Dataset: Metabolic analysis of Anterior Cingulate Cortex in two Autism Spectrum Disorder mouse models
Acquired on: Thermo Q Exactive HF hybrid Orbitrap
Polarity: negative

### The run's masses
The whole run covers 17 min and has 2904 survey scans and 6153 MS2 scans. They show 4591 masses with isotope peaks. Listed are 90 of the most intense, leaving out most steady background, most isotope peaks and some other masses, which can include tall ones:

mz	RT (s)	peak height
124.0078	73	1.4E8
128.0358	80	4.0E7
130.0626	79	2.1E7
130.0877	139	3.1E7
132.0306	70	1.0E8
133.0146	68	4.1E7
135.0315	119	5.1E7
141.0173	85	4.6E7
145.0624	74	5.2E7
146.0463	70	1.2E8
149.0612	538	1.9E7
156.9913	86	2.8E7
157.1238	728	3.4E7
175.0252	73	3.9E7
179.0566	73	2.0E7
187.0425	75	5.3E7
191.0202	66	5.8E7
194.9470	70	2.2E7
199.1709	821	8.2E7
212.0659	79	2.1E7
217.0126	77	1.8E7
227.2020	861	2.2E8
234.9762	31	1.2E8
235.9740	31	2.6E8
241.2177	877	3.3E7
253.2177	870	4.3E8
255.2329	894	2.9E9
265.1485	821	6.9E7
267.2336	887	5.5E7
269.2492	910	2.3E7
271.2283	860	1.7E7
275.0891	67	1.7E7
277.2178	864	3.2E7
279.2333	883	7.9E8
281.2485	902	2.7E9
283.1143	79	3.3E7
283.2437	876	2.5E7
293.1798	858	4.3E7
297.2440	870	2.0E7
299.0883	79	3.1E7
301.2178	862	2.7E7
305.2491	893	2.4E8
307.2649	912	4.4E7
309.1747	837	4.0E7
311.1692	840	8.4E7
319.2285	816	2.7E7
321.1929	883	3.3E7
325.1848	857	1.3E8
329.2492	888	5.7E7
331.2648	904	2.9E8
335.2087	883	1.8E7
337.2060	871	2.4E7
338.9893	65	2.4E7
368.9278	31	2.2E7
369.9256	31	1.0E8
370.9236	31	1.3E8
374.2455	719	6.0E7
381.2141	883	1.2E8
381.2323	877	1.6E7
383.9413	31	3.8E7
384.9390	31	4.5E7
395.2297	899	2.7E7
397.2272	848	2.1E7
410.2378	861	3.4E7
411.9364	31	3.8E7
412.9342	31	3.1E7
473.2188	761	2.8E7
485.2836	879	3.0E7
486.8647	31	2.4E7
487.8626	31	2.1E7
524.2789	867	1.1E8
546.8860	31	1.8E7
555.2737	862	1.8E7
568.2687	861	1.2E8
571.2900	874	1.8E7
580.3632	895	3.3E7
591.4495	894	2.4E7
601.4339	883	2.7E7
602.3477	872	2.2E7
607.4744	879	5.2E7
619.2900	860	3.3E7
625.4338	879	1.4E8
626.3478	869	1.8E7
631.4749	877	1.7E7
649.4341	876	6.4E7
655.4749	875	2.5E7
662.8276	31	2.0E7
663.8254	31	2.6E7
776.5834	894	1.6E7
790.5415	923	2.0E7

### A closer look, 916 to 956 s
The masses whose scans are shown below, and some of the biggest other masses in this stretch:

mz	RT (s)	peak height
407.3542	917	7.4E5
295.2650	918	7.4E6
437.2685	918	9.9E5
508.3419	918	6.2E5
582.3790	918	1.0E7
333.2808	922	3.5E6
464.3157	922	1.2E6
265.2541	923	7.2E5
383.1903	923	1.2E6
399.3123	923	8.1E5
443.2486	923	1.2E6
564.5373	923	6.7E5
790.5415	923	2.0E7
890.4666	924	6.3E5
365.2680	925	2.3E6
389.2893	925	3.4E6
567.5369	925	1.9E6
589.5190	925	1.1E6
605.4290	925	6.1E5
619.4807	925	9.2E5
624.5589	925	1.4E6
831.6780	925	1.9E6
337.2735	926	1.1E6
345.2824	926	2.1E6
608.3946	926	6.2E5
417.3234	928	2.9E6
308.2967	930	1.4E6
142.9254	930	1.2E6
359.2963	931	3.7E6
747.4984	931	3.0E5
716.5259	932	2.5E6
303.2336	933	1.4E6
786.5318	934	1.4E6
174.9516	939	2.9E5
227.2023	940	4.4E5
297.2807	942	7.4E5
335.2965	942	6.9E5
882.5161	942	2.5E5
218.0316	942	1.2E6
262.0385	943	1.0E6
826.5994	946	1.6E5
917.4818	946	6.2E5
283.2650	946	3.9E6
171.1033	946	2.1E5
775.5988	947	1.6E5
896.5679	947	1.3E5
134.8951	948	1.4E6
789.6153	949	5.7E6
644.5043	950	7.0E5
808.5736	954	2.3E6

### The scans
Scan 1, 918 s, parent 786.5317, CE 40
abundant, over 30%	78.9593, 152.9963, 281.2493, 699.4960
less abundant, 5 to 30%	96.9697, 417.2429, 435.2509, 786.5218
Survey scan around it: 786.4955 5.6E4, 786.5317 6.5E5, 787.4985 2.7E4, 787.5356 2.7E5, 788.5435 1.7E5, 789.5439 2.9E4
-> phosphatidylserine; PS 18:1_18:1; C42H78NO10P; [M-H]-.

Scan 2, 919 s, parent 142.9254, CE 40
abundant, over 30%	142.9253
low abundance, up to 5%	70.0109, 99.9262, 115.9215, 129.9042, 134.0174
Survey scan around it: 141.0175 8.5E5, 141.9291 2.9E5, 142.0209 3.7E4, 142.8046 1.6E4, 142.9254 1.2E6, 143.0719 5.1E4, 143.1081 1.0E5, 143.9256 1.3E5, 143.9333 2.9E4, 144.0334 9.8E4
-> Likely inorganic or metal-containing ion. Estimated probability 0.65.

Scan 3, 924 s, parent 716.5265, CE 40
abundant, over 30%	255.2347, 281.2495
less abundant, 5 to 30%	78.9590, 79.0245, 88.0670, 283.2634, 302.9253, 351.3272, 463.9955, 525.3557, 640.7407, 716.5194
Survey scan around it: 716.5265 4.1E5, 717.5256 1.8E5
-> Peaks explained: 351.3272 C23H43O2-, 281.2495 C18H33O2-, 78.9590 O3P-. Tentatively the lipid PE 34:1 (C39H76NO8P, [M-H]-). Estimated probability 0.52.

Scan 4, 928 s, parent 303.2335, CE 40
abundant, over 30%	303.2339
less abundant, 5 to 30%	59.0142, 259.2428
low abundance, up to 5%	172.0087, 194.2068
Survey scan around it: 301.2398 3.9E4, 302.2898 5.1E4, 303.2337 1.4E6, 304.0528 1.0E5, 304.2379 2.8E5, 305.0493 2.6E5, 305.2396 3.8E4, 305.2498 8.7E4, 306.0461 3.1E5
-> Mass differences fit CO2 to 259.2428. The ion is C20H31O2-. Possibly formed in the source.

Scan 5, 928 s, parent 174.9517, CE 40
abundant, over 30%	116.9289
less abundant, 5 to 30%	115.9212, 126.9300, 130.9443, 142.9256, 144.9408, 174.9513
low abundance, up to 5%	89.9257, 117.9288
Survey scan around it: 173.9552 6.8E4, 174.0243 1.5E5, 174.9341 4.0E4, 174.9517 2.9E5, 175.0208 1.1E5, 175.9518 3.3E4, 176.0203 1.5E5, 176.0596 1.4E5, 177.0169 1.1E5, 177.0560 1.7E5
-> Likely inorganic or metal-containing ion. Estimated probability 0.80.

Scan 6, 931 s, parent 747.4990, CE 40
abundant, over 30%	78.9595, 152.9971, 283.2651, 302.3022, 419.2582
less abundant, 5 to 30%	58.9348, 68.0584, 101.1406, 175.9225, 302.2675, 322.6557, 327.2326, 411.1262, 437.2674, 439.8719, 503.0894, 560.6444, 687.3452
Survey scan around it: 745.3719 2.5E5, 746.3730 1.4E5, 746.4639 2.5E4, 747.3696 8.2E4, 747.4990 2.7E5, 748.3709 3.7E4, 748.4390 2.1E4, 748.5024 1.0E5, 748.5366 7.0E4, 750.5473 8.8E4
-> Peaks explained: 419.2582 C21H40O6P-, 283.2651 C18H35O2-, 78.9595 O3P-. The fragments point to phosphatidic acid: PA 18:0_22:6, C43H73O8P, [M-H]-.

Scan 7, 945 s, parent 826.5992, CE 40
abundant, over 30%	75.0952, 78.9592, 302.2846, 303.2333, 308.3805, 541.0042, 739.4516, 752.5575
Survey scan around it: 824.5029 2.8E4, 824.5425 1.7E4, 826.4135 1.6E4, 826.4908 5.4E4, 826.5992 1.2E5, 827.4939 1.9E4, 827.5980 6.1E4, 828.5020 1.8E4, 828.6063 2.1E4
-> Fragments: 303.2333 C20H31O2-, 78.9592 O3P-. C46H85NO9P-; most likely C44H82NO7P as [M+CH3COO]-. No structure assigned.

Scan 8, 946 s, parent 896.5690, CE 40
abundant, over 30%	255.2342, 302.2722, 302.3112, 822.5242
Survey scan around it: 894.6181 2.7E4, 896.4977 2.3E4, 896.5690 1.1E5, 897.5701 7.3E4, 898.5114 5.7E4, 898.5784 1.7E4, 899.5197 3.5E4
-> Tentatively the lipid PS 40:5 (C46H80NO10P, [M+CH3COO]-). This scan alone may not settle the call. Estimated probability 0.56.

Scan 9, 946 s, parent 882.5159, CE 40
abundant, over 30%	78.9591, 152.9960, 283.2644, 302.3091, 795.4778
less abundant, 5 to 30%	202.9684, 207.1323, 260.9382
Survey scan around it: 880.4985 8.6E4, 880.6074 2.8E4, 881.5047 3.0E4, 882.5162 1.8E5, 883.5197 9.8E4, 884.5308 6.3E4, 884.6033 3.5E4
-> Tentative composition C46H77NO13P-. This scan alone may not settle the call. Estimated probability 0.69.

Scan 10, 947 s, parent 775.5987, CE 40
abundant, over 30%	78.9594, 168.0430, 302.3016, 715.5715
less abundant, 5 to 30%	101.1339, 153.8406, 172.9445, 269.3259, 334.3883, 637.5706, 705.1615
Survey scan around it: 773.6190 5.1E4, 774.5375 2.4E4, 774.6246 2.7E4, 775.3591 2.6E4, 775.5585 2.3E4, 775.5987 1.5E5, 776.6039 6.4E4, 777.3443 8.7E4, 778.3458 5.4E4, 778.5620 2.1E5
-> Tentative composition C42H84N2O8P-. This scan alone may not settle the call.

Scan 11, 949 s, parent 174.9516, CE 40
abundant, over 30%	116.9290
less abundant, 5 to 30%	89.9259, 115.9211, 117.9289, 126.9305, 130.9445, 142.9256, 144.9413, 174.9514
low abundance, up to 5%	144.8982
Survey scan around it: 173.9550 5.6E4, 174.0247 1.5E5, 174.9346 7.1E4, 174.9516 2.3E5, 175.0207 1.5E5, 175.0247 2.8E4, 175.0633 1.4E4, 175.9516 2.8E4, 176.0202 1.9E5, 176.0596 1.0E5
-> Likely inorganic or metal-containing ion. Estimated probability 0.80. The spectrum may be mixed.

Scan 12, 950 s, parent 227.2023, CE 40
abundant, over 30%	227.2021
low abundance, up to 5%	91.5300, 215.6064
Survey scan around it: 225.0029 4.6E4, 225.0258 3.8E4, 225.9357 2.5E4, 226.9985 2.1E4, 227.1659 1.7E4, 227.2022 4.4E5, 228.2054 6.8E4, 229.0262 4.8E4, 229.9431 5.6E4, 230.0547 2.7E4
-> Tentative composition C14H27O2-. This scan alone may not settle the call.

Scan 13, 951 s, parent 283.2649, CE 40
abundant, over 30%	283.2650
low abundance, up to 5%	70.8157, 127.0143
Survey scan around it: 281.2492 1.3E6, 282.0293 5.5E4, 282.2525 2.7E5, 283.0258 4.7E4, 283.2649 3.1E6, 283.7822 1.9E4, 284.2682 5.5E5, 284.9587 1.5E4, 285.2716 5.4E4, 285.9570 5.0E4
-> Tentative composition C18H35O2-. This scan alone may not settle the call.

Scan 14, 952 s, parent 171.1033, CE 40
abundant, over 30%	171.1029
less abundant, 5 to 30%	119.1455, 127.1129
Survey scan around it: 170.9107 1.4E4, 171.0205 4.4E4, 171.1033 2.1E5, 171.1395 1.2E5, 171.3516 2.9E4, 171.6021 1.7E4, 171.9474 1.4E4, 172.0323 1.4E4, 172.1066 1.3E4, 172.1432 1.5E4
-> Mass differences fit CO2 to 127.1129. The ion is C9H15O3-. This scan alone may not settle the call. The spectrum may be mixed.

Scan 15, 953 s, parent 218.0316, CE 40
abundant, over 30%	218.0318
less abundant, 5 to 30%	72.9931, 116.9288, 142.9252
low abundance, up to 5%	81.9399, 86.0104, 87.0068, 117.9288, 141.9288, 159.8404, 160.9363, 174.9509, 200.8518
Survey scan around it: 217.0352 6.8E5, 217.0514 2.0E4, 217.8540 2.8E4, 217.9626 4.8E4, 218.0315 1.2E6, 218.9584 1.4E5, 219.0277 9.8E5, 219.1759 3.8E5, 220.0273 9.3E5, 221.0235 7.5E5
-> Likely inorganic or metal-containing ion. Estimated probability 0.80.

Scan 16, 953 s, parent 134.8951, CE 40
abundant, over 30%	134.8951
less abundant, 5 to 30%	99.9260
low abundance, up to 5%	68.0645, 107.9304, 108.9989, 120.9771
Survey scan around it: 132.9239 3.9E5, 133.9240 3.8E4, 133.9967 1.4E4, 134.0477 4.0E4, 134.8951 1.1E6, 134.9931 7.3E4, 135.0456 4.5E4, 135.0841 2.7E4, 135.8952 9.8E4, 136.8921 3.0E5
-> Likely inorganic or metal-containing ion. Estimated probability 0.65.

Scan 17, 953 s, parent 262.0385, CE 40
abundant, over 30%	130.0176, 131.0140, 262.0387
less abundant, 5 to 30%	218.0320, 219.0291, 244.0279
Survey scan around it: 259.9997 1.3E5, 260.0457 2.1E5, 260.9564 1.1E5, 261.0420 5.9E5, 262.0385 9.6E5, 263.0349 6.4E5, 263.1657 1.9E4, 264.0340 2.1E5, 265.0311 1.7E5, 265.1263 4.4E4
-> Likely metal adduct ion. Estimated probability 0.60.

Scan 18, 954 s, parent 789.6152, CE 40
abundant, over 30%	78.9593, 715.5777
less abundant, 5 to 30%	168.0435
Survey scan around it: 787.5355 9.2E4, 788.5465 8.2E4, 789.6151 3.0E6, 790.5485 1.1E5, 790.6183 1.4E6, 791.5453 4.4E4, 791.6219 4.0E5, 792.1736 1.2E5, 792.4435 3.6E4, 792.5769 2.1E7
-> Fragment formulas: 715.5777 C40H80N2O6P-, 168.0435 C4H11NO4P-, 78.9593 O3P-. [M+CH3COO]- of SM 36:1;O2, C41H83N2O6P. Estimated probability 1.00.

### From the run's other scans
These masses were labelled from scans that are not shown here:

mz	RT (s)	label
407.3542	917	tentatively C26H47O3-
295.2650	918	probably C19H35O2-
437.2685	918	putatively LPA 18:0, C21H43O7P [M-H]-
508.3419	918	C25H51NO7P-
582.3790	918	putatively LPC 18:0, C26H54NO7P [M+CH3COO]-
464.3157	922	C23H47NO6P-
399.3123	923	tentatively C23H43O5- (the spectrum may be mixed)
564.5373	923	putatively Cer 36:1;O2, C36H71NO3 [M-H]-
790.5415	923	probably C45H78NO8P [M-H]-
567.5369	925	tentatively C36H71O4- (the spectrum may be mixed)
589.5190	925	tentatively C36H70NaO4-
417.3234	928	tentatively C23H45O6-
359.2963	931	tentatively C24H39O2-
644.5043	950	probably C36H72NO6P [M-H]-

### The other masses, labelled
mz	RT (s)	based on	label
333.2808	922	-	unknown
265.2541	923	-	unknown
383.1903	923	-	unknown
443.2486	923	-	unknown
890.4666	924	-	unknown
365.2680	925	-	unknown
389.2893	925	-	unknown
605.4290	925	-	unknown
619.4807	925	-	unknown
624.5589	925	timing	probably [M+CH3COO]- of the molecule that gives 564.5373 (putatively Cer 36:1;O2)
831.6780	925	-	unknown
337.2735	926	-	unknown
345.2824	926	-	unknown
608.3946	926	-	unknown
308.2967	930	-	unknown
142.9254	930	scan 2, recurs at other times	probably an inorganic or metal-containing ion (perhaps background, or a peak's tail)
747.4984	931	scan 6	PA 18:0_22:6, C43H73O8P [M-H]-
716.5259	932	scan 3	tentatively PE 34:1, C39H76NO8P [M-H]-
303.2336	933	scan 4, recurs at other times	probably C20H31O2- (perhaps background, or a peak's tail)
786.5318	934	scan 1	PS 18:1_18:1, C42H78NO10P [M-H]-
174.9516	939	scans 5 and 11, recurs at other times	probably an inorganic or metal-containing ion (perhaps background, or a peak's tail)
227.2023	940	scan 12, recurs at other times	tentatively C14H27O2- (perhaps background, or a peak's tail)
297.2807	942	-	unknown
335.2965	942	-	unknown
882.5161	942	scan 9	tentatively C46H77NO13P-
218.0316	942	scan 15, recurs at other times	probably an inorganic or metal-containing ion (perhaps background, or a peak's tail)
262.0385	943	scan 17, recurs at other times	probably a metal adduct ion (perhaps background, or a peak's tail)
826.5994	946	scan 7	probably C44H82NO7P [M+CH3COO]-
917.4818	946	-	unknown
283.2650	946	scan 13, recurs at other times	tentatively C18H35O2- (perhaps background, or a peak's tail)
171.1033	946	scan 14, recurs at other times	probably C9H15O3- (the spectrum may be mixed) (perhaps background, or a peak's tail)
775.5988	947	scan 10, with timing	probably [M+HCOO]- of the molecule that gives 789.6153 (SM 36:1;O2)
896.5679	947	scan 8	tentatively PS 40:5, C46H80NO10P [M+CH3COO]-
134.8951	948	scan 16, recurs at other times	probably an inorganic or metal-containing ion (perhaps background, or a peak's tail)
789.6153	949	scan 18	SM 36:1;O2, C41H83N2O6P [M+CH3COO]-
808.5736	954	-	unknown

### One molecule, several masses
- At 923 s, 2 masses probably come from one molecule, putatively Cer 36:1;O2 (C36H71NO3): 564.5373 [M-H]- and 624.5589 [M+CH3COO]-.
- At 949 s, 2 masses probably come from one molecule, SM 36:1;O2 (C41H83N2O6P): 789.6153 [M+CH3COO]- and 775.5988 [M+HCOO]-.